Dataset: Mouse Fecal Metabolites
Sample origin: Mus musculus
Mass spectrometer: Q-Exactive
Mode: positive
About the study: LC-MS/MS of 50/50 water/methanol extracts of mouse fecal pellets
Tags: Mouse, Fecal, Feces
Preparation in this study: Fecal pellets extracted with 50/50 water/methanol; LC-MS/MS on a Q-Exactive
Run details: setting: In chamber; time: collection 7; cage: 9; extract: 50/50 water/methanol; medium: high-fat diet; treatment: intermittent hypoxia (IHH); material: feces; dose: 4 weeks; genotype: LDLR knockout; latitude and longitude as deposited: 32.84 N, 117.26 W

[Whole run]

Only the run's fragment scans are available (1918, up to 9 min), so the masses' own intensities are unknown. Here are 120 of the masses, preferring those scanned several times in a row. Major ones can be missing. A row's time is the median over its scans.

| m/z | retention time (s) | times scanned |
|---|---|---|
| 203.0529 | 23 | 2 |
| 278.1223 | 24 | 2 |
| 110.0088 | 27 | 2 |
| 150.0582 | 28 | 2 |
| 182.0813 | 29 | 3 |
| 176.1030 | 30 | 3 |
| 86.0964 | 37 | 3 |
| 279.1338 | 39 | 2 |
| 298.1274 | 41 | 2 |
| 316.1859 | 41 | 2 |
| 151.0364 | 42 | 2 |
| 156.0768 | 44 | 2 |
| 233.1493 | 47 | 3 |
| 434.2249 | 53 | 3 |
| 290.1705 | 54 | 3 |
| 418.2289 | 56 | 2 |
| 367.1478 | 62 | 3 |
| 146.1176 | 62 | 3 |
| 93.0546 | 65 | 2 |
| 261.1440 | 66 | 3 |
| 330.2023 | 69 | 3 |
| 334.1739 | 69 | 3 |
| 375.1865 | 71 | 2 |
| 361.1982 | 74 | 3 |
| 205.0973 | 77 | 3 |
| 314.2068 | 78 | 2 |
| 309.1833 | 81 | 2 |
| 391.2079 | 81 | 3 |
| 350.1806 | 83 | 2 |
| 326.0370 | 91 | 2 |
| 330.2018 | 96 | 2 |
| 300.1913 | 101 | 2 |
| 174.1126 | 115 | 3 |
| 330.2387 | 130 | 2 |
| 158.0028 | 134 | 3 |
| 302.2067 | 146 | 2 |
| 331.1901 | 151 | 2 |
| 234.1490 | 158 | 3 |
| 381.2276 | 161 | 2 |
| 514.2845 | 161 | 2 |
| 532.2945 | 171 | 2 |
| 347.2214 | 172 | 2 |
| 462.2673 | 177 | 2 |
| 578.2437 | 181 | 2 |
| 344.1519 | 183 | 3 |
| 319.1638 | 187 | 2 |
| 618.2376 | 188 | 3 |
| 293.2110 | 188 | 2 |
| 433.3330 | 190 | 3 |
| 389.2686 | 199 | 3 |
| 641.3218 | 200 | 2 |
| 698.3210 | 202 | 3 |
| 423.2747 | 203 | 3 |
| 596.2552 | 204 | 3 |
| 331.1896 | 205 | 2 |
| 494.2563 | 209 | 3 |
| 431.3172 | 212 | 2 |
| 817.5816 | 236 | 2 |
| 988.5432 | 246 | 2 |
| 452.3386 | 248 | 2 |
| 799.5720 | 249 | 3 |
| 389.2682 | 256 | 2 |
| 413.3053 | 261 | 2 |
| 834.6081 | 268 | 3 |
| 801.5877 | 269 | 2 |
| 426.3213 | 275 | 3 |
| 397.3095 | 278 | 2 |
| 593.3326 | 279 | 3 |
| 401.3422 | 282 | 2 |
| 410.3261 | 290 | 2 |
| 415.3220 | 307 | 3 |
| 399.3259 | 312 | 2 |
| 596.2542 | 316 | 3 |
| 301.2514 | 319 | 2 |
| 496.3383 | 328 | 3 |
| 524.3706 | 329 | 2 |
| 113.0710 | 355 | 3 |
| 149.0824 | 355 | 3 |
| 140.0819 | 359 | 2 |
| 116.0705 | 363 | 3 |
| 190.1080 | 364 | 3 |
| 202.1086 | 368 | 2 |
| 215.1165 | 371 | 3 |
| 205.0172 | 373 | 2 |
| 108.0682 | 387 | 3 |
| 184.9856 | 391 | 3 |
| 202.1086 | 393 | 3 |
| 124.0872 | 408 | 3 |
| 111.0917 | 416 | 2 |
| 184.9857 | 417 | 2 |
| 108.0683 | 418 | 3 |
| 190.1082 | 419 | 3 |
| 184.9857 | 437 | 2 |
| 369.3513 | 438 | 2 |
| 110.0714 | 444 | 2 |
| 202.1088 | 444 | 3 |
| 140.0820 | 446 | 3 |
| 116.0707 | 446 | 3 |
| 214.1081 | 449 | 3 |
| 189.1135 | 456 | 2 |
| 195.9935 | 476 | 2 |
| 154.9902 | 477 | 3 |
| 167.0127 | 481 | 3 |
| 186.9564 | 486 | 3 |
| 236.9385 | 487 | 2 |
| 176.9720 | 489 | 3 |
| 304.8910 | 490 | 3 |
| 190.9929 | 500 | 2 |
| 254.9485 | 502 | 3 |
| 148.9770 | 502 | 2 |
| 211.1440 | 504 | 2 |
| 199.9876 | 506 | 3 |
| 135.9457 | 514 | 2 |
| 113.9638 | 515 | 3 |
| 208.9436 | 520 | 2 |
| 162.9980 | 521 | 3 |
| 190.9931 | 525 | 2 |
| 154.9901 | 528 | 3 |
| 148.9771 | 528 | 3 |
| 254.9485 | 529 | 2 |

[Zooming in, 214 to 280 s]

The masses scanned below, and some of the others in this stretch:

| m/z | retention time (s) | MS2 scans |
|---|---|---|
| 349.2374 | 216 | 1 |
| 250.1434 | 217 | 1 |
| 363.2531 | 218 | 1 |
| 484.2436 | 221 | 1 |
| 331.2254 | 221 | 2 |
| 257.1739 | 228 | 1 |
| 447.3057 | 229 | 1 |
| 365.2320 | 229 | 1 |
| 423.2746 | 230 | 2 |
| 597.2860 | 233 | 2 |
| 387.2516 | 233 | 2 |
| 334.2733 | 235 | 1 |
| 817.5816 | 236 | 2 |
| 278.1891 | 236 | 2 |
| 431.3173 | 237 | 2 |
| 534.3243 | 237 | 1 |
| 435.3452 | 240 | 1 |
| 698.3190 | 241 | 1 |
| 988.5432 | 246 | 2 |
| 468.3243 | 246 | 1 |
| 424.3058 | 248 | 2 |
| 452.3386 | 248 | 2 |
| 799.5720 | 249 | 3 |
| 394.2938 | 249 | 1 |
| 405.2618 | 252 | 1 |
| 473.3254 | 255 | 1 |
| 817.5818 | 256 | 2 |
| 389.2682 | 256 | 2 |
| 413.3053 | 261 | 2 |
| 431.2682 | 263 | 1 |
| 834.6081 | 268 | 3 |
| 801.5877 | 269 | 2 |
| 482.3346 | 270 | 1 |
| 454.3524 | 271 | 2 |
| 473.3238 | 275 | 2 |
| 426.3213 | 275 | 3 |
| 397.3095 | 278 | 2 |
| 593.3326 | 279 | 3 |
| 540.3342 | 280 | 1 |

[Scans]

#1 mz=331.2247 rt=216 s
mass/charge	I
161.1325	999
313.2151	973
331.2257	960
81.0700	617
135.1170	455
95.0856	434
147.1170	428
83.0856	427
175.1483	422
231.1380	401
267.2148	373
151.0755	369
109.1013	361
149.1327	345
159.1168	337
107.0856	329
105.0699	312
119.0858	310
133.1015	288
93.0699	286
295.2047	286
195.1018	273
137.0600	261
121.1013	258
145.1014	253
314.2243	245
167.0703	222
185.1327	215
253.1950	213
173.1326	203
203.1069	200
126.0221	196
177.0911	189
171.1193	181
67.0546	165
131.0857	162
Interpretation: Level 3: related to the [M+H-H2O]+ ion of Androsterone, CC12CCC3C(CCC4CC(O)CCC43C)C1CCC2=O, with +C2H2O2 (+58.0055 Da). (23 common, 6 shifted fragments) That gives C21H31O3+. The scaffold is a hypothesis.
Fragment ions: m/z 67.0546 C5H7+; m/z 81.0700 C6H9+; m/z 83.0856 C6H11+; m/z 93.0699 C7H9+; m/z 95.0856 C7H11+; m/z 105.0699 C8H9+; m/z 107.0856 C8H11+; m/z 109.1013 C8H13+; m/z 119.0858 C9H11+; m/z 121.1013 C9H13+; m/z 131.0857 C10H11+; m/z 133.1015 C10H13+; m/z 135.1170 C10H15+; m/z 137.0600 C8H9O2+; m/z 145.1014 C11H13+; m/z 147.1170 C11H15+; m/z 149.1327 C11H17+; m/z 151.0755 C9H11O2+; m/z 159.1168 C12H15+; m/z 161.1325 C12H17+; m/z 167.0703 C9H11O3+; m/z 173.1326 C13H17+; m/z 175.1483 C13H19+; m/z 177.0911 C11H13O2+; m/z 185.1327 C14H17+; m/z 195.1018 C11H15O3+; m/z 203.1069 C13H15O2+; m/z 231.1380 C15H19O2+; m/z 313.2151 C21H29O2+ (H2O lost); m/z 331.2257 C21H31O3+ precursor

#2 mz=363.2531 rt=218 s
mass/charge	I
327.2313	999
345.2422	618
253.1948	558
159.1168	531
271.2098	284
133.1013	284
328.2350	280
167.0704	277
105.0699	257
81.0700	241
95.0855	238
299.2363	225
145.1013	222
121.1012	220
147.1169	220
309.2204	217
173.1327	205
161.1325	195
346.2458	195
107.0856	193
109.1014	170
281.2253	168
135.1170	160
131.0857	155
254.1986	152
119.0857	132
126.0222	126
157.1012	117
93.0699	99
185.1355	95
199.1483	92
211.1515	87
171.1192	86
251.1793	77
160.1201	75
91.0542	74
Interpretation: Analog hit: cholic acid | CC(CCC(=O)O)C1CCC2C3C(O)CC4CC(O)CCC4(C)C3CC(O)C12C | [M+H-H2O]+ | delta -28.0313 | -C2H4. (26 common, 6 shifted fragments) That gives C22H35O4+. Treat the relationship as a lead only.
Fragment ions: m/z 81.0700 C6H9+; m/z 91.0542 C7H7+; m/z 93.0699 C7H9+; m/z 95.0855 C7H11+; m/z 105.0699 C8H9+; m/z 107.0856 C8H11+; m/z 109.1014 C8H13+; m/z 119.0857 C9H11+; m/z 121.1012 C9H13+; m/z 131.0857 C10H11+; m/z 133.1013 C10H13+; m/z 135.1170 C10H15+; m/z 145.1013 C11H13+; m/z 147.1169 C11H15+; m/z 157.1012 C12H13+; m/z 159.1168 C12H15+; m/z 161.1325 C12H17+; m/z 173.1327 C13H17+; m/z 199.1483 C15H19+; m/z 281.2253 C21H29+; m/z 309.2204 C22H29O+ (3 H2O lost); m/z 327.2313 C22H31O2+ (2 H2O lost); m/z 345.2422 C22H33O3+ (H2O lost)

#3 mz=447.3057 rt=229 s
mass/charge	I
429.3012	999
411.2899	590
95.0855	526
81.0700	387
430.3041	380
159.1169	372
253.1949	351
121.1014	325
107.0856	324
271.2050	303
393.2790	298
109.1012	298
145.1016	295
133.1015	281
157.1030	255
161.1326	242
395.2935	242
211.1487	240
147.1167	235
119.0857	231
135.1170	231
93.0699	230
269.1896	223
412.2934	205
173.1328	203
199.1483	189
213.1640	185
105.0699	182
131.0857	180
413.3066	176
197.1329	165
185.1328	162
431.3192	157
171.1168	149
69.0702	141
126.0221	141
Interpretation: The ion is C27H43O5+.
Fragment ions: m/z 69.0702 C5H9+; m/z 81.0700 C6H9+; m/z 93.0699 C7H9+; m/z 95.0855 C7H11+; m/z 105.0699 C8H9+; m/z 107.0856 C8H11+; m/z 109.1012 C8H13+; m/z 119.0857 C9H11+; m/z 121.1014 C9H13+; m/z 131.0857 C10H11+; m/z 133.1015 C10H13+; m/z 135.1170 C10H15+; m/z 145.1016 C11H13+; m/z 147.1167 C11H15+; m/z 159.1169 C12H15+; m/z 161.1326 C12H17+; m/z 171.1168 C13H15+; m/z 173.1328 C13H17+; m/z 185.1328 C14H17+; m/z 197.1329 C15H17+; m/z 199.1483 C15H19+; m/z 211.1487 C16H19+; m/z 213.1640 C16H21+; m/z 253.1949 C19H25+; m/z 269.1896 C19H25O+; m/z 271.2050 C19H27O+; m/z 393.2790 C27H37O2+ (3 H2O lost); m/z 411.2899 C27H39O3+ (2 H2O lost); m/z 429.3012 C27H41O4+ (H2O lost)

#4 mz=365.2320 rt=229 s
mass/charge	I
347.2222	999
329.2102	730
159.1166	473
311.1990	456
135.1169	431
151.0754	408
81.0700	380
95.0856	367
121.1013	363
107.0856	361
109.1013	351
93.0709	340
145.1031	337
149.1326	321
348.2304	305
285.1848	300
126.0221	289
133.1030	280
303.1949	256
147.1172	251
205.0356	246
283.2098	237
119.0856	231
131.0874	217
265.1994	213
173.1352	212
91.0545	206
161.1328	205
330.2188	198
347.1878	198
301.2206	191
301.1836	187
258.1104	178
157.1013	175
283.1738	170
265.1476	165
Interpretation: The ion is C21H33O5+.
Fragment ions: m/z 81.0700 C6H9+; m/z 91.0545 C7H7+; m/z 93.0709 C7H9+; m/z 95.0856 C7H11+; m/z 107.0856 C8H11+; m/z 109.1013 C8H13+; m/z 119.0856 C9H11+; m/z 121.1013 C9H13+; m/z 135.1169 C10H15+; m/z 147.1172 C11H15+; m/z 149.1326 C11H17+; m/z 151.0754 C9H11O2+; m/z 157.1013 C12H13+; m/z 159.1166 C12H15+; m/z 161.1328 C12H17+; m/z 265.1994 C13H29O5+; m/z 285.1848 C19H25O2+; m/z 303.1949 C19H27O3+ (C2H6O2 lost); m/z 311.1990 C21H27O2+ (3 H2O lost); m/z 329.2102 C21H29O3+ (2 H2O lost); m/z 347.2222 C21H31O4+ (H2O lost)

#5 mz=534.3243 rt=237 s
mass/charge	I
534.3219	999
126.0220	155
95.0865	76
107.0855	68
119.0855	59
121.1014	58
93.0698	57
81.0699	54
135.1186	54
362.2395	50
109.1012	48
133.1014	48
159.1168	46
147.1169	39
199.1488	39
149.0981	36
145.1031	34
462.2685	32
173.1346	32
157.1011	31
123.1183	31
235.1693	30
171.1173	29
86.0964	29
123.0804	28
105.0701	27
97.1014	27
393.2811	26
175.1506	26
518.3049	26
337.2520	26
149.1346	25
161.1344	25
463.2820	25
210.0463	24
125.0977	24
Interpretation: Formula only (level 4): ion C30H48NO5S+; adduct uncertain.
Fragment ions: m/z 81.0699 C6H9+; m/z 86.0964 C5H12N+; m/z 93.0698 C7H9+; m/z 95.0865 C7H11+; m/z 97.1014 C7H13+; m/z 105.0701 C8H9+; m/z 107.0855 C8H11+; m/z 109.1012 C8H13+; m/z 119.0855 C9H11+; m/z 121.1014 C9H13+; m/z 123.0804 C8H11O+; m/z 126.0220 C2H8NO3S+; m/z 133.1014 C10H13+; m/z 147.1169 C11H15+; m/z 157.1011 C12H13+; m/z 159.1168 C12H15+; m/z 171.1173 C13H15+; m/z 173.1346 C10H21S+; m/z 175.1506 C10H23S+; m/z 199.1488 C15H19+; m/z 235.1693 C15H23O2+; m/z 337.2520 C24H33O+; m/z 462.2685 C26H40NO4S+ (C4H8O lost); m/z 534.3219 C30H48NO5S+ precursor

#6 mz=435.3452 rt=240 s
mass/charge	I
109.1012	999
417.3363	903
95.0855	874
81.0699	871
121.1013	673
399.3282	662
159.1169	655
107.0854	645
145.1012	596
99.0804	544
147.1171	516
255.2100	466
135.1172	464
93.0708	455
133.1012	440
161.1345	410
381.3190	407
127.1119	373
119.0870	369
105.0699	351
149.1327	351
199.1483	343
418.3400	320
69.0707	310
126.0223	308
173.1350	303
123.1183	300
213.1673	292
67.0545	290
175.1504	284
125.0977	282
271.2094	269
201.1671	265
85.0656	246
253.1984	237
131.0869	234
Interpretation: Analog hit: Panaxatriol | CC1(C)CCCC(C)(C2CCC3(C)C2C(O)CC2C4(C)CCC(O)C(C)(C)C4C(O)CC23C)O1 | [M+H]+ | delta -42.0470 | -C3H6. (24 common, 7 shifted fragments) Ion C27H47O4+, neutral C27H46O4. The formula is firmer than the structure.
Fragment ions: m/z 67.0545 C5H7+; m/z 69.0707 C5H9+; m/z 81.0699 C6H9+; m/z 85.0656 C5H9O+; m/z 93.0708 C7H9+; m/z 95.0855 C7H11+; m/z 99.0804 C6H11O+; m/z 105.0699 C8H9+; m/z 107.0854 C8H11+; m/z 109.1012 C8H13+; m/z 121.1013 C9H13+; m/z 127.1119 C8H15O+; m/z 133.1012 C10H13+; m/z 135.1172 C10H15+; m/z 145.1012 C11H13+; m/z 147.1171 C11H15+; m/z 149.1327 C11H17+; m/z 159.1169 C12H15+; m/z 199.1483 C15H19+; m/z 399.3282 C27H43O2+ (2 H2O lost); m/z 417.3363 C27H45O3+ (H2O lost)

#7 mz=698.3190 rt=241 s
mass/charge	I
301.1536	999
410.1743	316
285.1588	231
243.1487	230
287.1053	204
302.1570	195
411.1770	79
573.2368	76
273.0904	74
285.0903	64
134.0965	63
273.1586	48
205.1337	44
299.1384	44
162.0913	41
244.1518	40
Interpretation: Ion C35H48N5O8S+, likely [M+H]+ of C35H47N5O8S; structure open. Class: Tetrapyrroles and derivatives.
Fragment ions: m/z 134.0965 C9H12N+; m/z 162.0913 C10H12NO+; m/z 205.1337 C12H17N2O+; m/z 243.1487 C15H19N2O+; m/z 273.1586 C16H21N2O2+; m/z 573.2368 C28H37N4O7S+
Candidates for C35H47N5O8S [M+H]+, with the chance of each: 0.06 C=CC1=C(C)C(Cc2[nH]c(Cc3[nH]c(CC4NC(=O)C(C)=C4CC)c(C)c3CCC(=O)NCCS(=O)(=O)O)c(CCC(=O)O)c2C)NC1=O (in silico); 0.04 C=CC1=C(C)C(Cc2[nH]c(Cc3[nH]c(CC4NC(=O)C(CC)=C4C)c(C)c3CCC(=O)NCCS(=O)(=O)O)c(CCC(=O)O)c2C)NC1=O (in silico); 0.90 not listed

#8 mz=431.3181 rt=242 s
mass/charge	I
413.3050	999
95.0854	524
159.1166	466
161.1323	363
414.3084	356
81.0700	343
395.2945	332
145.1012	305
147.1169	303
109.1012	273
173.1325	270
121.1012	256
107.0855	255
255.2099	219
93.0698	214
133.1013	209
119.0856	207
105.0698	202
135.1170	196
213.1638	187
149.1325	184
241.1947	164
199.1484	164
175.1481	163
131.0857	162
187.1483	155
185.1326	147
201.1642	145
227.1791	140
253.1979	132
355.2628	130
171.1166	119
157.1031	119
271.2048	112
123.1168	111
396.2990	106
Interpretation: The ion is C27H43O4+.
Fragment ions: m/z 81.0700 C6H9+; m/z 93.0698 C7H9+; m/z 95.0854 C7H11+; m/z 105.0698 C8H9+; m/z 107.0855 C8H11+; m/z 109.1012 C8H13+; m/z 119.0856 C9H11+; m/z 121.1012 C9H13+; m/z 123.1168 C9H15+; m/z 131.0857 C10H11+; m/z 133.1013 C10H13+; m/z 135.1170 C10H15+; m/z 145.1012 C11H13+; m/z 147.1169 C11H15+; m/z 149.1325 C11H17+; m/z 159.1166 C12H15+; m/z 161.1323 C12H17+; m/z 171.1166 C13H15+; m/z 173.1325 C13H17+; m/z 175.1481 C13H19+; m/z 185.1326 C14H17+; m/z 187.1483 C14H19+; m/z 199.1484 C15H19+; m/z 201.1642 C15H21+; m/z 213.1638 C16H21+; m/z 227.1791 C17H23+; m/z 241.1947 C18H25+; m/z 255.2099 C19H27+; m/z 271.2048 C19H27O+; m/z 355.2628 C24H35O2+ (C3H8O2 lost); m/z 395.2945 C27H39O2+ (2 H2O lost); m/z 413.3050 C27H41O3+ (H2O lost)

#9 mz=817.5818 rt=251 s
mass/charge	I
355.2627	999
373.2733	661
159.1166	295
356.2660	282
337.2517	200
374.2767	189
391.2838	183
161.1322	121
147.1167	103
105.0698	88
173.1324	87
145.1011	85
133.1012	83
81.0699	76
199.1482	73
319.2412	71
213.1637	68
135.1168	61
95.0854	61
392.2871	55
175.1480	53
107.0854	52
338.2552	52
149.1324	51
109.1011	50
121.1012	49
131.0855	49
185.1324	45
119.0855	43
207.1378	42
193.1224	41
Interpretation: The ion is C48H81O10+.
Fragment ions: m/z 81.0699 C6H9+; m/z 95.0854 C7H11+; m/z 105.0698 C8H9+; m/z 107.0854 C8H11+; m/z 109.1011 C8H13+; m/z 119.0855 C9H11+; m/z 121.1012 C9H13+; m/z 131.0855 C10H11+; m/z 133.1012 C10H13+; m/z 135.1168 C10H15+; m/z 145.1011 C11H13+; m/z 147.1167 C11H15+; m/z 149.1324 C11H17+; m/z 159.1166 C12H15+; m/z 161.1322 C12H17+; m/z 173.1324 C13H17+; m/z 175.1480 C13H19+; m/z 185.1324 C14H17+; m/z 193.1224 C12H17O2+; m/z 199.1482 C15H19+; m/z 207.1378 C13H19O2+; m/z 213.1637 C16H21+; m/z 319.2412 C24H31+; m/z 337.2517 C24H33O+; m/z 355.2627 C24H35O2+; m/z 373.2733 C24H37O3+; m/z 391.2838 C24H39O4+

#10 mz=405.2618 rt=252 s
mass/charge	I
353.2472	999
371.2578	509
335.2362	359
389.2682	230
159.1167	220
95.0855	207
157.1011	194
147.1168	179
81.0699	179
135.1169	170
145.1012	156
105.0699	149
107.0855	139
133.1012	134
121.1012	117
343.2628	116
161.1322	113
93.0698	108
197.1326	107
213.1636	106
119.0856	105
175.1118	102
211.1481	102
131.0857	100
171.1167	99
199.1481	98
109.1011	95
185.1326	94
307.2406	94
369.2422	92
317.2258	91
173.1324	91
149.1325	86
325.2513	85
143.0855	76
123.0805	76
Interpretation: Level 3: related to the [M+H]+ ion of a known compound, CC(CCC(=O)O)C1CCC2C3C(=O)C(O)C4CC(O)CCC4(C)C3CCC12C, with -H2 (-2.0157 Da). 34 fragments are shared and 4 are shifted. That gives C24H36O5 ([M+H]+). Reads as two fewer hydrogens (one more ring or double bond). The formula is firmer than the structure.
Fragment ions: m/z 81.0699 C6H9+; m/z 93.0698 C7H9+; m/z 95.0855 C7H11+; m/z 105.0699 C8H9+; m/z 107.0855 C8H11+; m/z 109.1011 C8H13+; m/z 119.0856 C9H11+; m/z 121.1012 C9H13+; m/z 123.0805 C8H11O+; m/z 131.0857 C10H11+; m/z 133.1012 C10H13+; m/z 135.1169 C10H15+; m/z 143.0855 C11H11+; m/z 145.1012 C11H13+; m/z 147.1168 C11H15+; m/z 149.1325 C11H17+; m/z 157.1011 C12H13+; m/z 159.1167 C12H15+; m/z 161.1322 C12H17+; m/z 171.1167 C13H15+; m/z 173.1324 C13H17+; m/z 175.1118 C12H15O+; m/z 185.1326 C14H17+; m/z 197.1326 C15H17+; m/z 199.1481 C15H19+; m/z 211.1481 C16H19+; m/z 343.2628 C23H35O2+ (CH2O3 lost); m/z 369.2422 C24H33O3+ (2 H2O lost)

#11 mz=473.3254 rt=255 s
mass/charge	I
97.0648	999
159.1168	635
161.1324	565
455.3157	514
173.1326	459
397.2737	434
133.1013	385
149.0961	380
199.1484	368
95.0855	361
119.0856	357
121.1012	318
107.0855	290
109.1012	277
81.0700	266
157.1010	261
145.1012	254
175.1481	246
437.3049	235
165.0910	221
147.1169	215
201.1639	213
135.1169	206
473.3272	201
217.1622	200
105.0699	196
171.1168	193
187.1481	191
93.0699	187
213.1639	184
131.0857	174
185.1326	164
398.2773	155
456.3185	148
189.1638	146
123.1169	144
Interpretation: Level 3: related to the [M+H-H2O]+ ion of Asiatic Acid, CC1CCC2(C(=O)O)CCC3(C)C(=CCC4C5(C)CC(O)C(O)C(C)(CO)C5CCC43C)C2C1C, with +O -CH2 (+1.9793 Da). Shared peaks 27, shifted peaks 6. Ion formula C29H45O5+. The scaffold is a hypothesis.
Fragment ions: m/z 81.0700 C6H9+; m/z 93.0699 C7H9+; m/z 95.0855 C7H11+; m/z 97.0648 C6H9O+; m/z 105.0699 C8H9+; m/z 107.0855 C8H11+; m/z 109.1012 C8H13+; m/z 119.0856 C9H11+; m/z 121.1012 C9H13+; m/z 131.0857 C10H11+; m/z 133.1013 C10H13+; m/z 135.1169 C10H15+; m/z 145.1012 C11H13+; m/z 147.1169 C11H15+; m/z 149.0961 C10H13O+; m/z 157.1010 C12H13+; m/z 159.1168 C12H15+; m/z 161.1324 C12H17+; m/z 171.1168 C13H15+; m/z 173.1326 C13H17+; m/z 175.1481 C13H19+; m/z 187.1481 C14H19+; m/z 189.1638 C14H21+; m/z 199.1484 C15H19+; m/z 201.1639 C15H21+; m/z 213.1639 C16H21+; m/z 437.3049 C29H41O3+ (2 H2O lost); m/z 455.3157 C29H43O4+ (H2O lost); m/z 473.3272 C29H45O5+ precursor

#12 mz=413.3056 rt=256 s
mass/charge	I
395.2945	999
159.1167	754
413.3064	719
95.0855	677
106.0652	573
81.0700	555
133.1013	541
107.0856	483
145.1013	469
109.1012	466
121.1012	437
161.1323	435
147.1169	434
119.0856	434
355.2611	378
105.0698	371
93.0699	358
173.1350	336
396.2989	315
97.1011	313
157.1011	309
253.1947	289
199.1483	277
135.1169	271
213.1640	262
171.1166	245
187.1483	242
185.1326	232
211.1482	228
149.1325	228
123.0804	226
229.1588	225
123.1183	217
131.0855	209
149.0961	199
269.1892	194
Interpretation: Level 3: related to the [M+H-H2O]+ ion of 9-acetyl-17-hydroxy-10,14-dimethyl-20-oxahexacyclo[11.9.0.0<2,10>.0<4,9>.0<14, 19>.0<19,21>]docosane, CC(=O)C12CCCCC1CC1C3CC4OC45CC(O)CCC5(C)C3CCC12C, with +C2H4O (+44.0262 Da). (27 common, 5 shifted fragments) That gives C27H41O3+. Treat the relationship as a lead only.
Fragment ions: m/z 81.0700 C6H9+; m/z 93.0699 C7H9+; m/z 95.0855 C7H11+; m/z 105.0698 C8H9+; m/z 107.0856 C8H11+; m/z 109.1012 C8H13+; m/z 119.0856 C9H11+; m/z 121.1012 C9H13+; m/z 123.0804 C8H11O+; m/z 131.0855 C10H11+; m/z 133.1013 C10H13+; m/z 135.1169 C10H15+; m/z 145.1013 C11H13+; m/z 147.1169 C11H15+; m/z 149.0961 C10H13O+; m/z 149.1325 C11H17+; m/z 157.1011 C12H13+; m/z 159.1167 C12H15+; m/z 161.1323 C12H17+; m/z 171.1166 C13H15+; m/z 185.1326 C14H17+; m/z 187.1483 C14H19+; m/z 199.1483 C15H19+; m/z 211.1482 C16H19+; m/z 213.1640 C16H21+; m/z 229.1588 C16H21O+; m/z 269.1892 C19H25O+; m/z 395.2945 C27H39O2+ (H2O lost); m/z 413.3064 C27H41O3+ precursor

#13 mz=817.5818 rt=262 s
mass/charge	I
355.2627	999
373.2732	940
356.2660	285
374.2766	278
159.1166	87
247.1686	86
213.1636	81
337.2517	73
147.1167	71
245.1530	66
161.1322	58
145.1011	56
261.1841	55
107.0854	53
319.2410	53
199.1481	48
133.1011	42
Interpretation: The ion is C48H81O10+. Class: Steroids and steroid derivatives.
Fragment ions: m/z 107.0854 C8H11+; m/z 133.1011 C10H13+; m/z 145.1011 C11H13+; m/z 147.1167 C11H15+; m/z 159.1166 C12H15+; m/z 161.1322 C12H17+; m/z 199.1481 C15H19+; m/z 213.1636 C16H21+; m/z 245.1530 C16H21O2+; m/z 247.1686 C16H23O2+; m/z 261.1841 C17H25O2+; m/z 319.2410 C24H31+; m/z 337.2517 C24H33O+; m/z 355.2627 C24H35O2+; m/z 373.2732 C24H37O3+

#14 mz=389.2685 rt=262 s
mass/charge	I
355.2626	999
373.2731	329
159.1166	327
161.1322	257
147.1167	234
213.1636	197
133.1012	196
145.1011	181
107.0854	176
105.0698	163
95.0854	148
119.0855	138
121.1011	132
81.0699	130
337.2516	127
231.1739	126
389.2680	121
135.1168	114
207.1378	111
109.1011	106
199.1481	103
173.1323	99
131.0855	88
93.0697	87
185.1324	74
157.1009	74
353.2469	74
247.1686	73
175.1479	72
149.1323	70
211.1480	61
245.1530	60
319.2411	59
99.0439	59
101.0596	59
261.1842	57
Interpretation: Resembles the [M+H-2H2O]+ spectrum of Muricholic acid (CC(CCC(=O)O)C1CCC2C3C(O)C(O)C4CC(O)CCC4(C)C3CCC12C, m/z 373.2737); the precursor differs by +O. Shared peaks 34, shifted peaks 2. That gives C24H37O4+. Reads as an extra oxygen (hydroxylated or oxidized form). Treat the relationship as a lead only.
Fragment ions: m/z 81.0699 C6H9+; m/z 93.0697 C7H9+; m/z 95.0854 C7H11+; m/z 99.0439 C5H7O2+; m/z 101.0596 C5H9O2+; m/z 105.0698 C8H9+; m/z 107.0854 C8H11+; m/z 109.1011 C8H13+; m/z 119.0855 C9H11+; m/z 121.1011 C9H13+; m/z 131.0855 C10H11+; m/z 133.1012 C10H13+; m/z 135.1168 C10H15+; m/z 145.1011 C11H13+; m/z 147.1167 C11H15+; m/z 149.1323 C11H17+; m/z 157.1009 C12H13+; m/z 159.1166 C12H15+; m/z 161.1322 C12H17+; m/z 173.1323 C13H17+; m/z 175.1479 C13H19+; m/z 185.1324 C14H17+; m/z 199.1481 C15H19+; m/z 207.1378 C13H19O2+; m/z 213.1636 C16H21+; m/z 231.1739 C16H23O+; m/z 245.1530 C16H21O2+; m/z 353.2469 C24H33O2+ (2 H2O lost); m/z 389.2680 C24H37O4+ precursor

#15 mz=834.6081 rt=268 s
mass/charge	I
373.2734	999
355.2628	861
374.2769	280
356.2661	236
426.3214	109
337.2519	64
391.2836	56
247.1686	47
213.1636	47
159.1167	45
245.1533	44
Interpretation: Best ion formula, uncertain: C48H84NO10+.
Fragment ions: m/z 159.1167 C12H15+; m/z 213.1636 C16H21+; m/z 245.1533 C16H21O2+; m/z 247.1686 C16H23O2+; m/z 337.2519 C24H33O+; m/z 355.2628 C24H35O2+; m/z 373.2734 C24H37O3+; m/z 391.2836 C24H39O4+; m/z 426.3214 C24H44NO5+

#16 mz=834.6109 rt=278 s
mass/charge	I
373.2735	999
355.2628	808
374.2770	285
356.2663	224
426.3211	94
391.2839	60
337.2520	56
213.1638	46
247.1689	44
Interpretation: Best ion formula, uncertain: C48H84NO10+.
Fragment ions: m/z 213.1638 C16H21+; m/z 247.1689 C16H23O2+; m/z 337.2520 C24H33O+; m/z 355.2628 C24H35O2+; m/z 373.2735 C24H37O3+; m/z 391.2839 C24H39O4+; m/z 426.3211 C24H44NO5+

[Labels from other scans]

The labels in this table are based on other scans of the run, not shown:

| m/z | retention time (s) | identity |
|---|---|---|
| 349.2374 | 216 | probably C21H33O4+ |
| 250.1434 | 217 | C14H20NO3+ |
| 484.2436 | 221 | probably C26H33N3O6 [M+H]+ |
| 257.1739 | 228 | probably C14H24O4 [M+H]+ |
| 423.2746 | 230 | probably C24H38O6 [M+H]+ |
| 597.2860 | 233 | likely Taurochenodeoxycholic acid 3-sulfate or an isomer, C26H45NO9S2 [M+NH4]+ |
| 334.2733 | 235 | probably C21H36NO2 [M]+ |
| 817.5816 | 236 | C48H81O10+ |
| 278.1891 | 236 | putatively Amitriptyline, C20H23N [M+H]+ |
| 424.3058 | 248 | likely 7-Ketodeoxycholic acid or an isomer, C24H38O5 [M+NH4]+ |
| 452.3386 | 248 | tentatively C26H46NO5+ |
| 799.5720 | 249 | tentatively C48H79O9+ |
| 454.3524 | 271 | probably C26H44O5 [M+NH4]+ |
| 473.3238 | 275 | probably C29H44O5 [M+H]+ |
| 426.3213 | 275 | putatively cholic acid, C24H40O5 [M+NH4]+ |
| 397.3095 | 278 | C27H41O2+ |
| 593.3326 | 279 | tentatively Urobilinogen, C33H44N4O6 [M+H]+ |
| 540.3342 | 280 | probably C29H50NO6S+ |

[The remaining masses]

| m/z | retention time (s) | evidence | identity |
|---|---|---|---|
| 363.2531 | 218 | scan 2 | C22H35O4+ |
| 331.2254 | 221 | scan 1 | C21H31O3+ |
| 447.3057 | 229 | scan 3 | C27H43O5+ |
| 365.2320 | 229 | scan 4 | C21H33O5+ |
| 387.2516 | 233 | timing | probably [M+H-2H2O]+ of the molecule that gives 423.2746 (C24H38O6) |
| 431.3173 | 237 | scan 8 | C27H43O4+ |
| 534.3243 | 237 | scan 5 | C30H48NO5S+ |
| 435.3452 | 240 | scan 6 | probably C27H46O4 [M+H]+ |
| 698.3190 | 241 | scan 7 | probably C35H47N5O8S [M+H]+ |
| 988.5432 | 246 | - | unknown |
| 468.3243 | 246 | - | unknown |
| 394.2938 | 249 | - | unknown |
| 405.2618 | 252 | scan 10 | probably C24H36O5 [M+H]+ |
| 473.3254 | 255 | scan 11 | C29H45O5+ |
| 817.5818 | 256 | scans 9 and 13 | C48H81O10+ |
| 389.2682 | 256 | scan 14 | C24H37O4+ |
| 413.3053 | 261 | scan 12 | C27H41O3+ |
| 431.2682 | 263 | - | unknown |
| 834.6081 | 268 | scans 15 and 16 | tentatively C48H84NO10+ |
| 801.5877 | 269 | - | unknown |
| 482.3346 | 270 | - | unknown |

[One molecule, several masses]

- At 230 s, 2 masses probably come from one molecule, C24H38O6: 423.2746 [M+H]+ and 387.2516 [M+H-2H2O]+.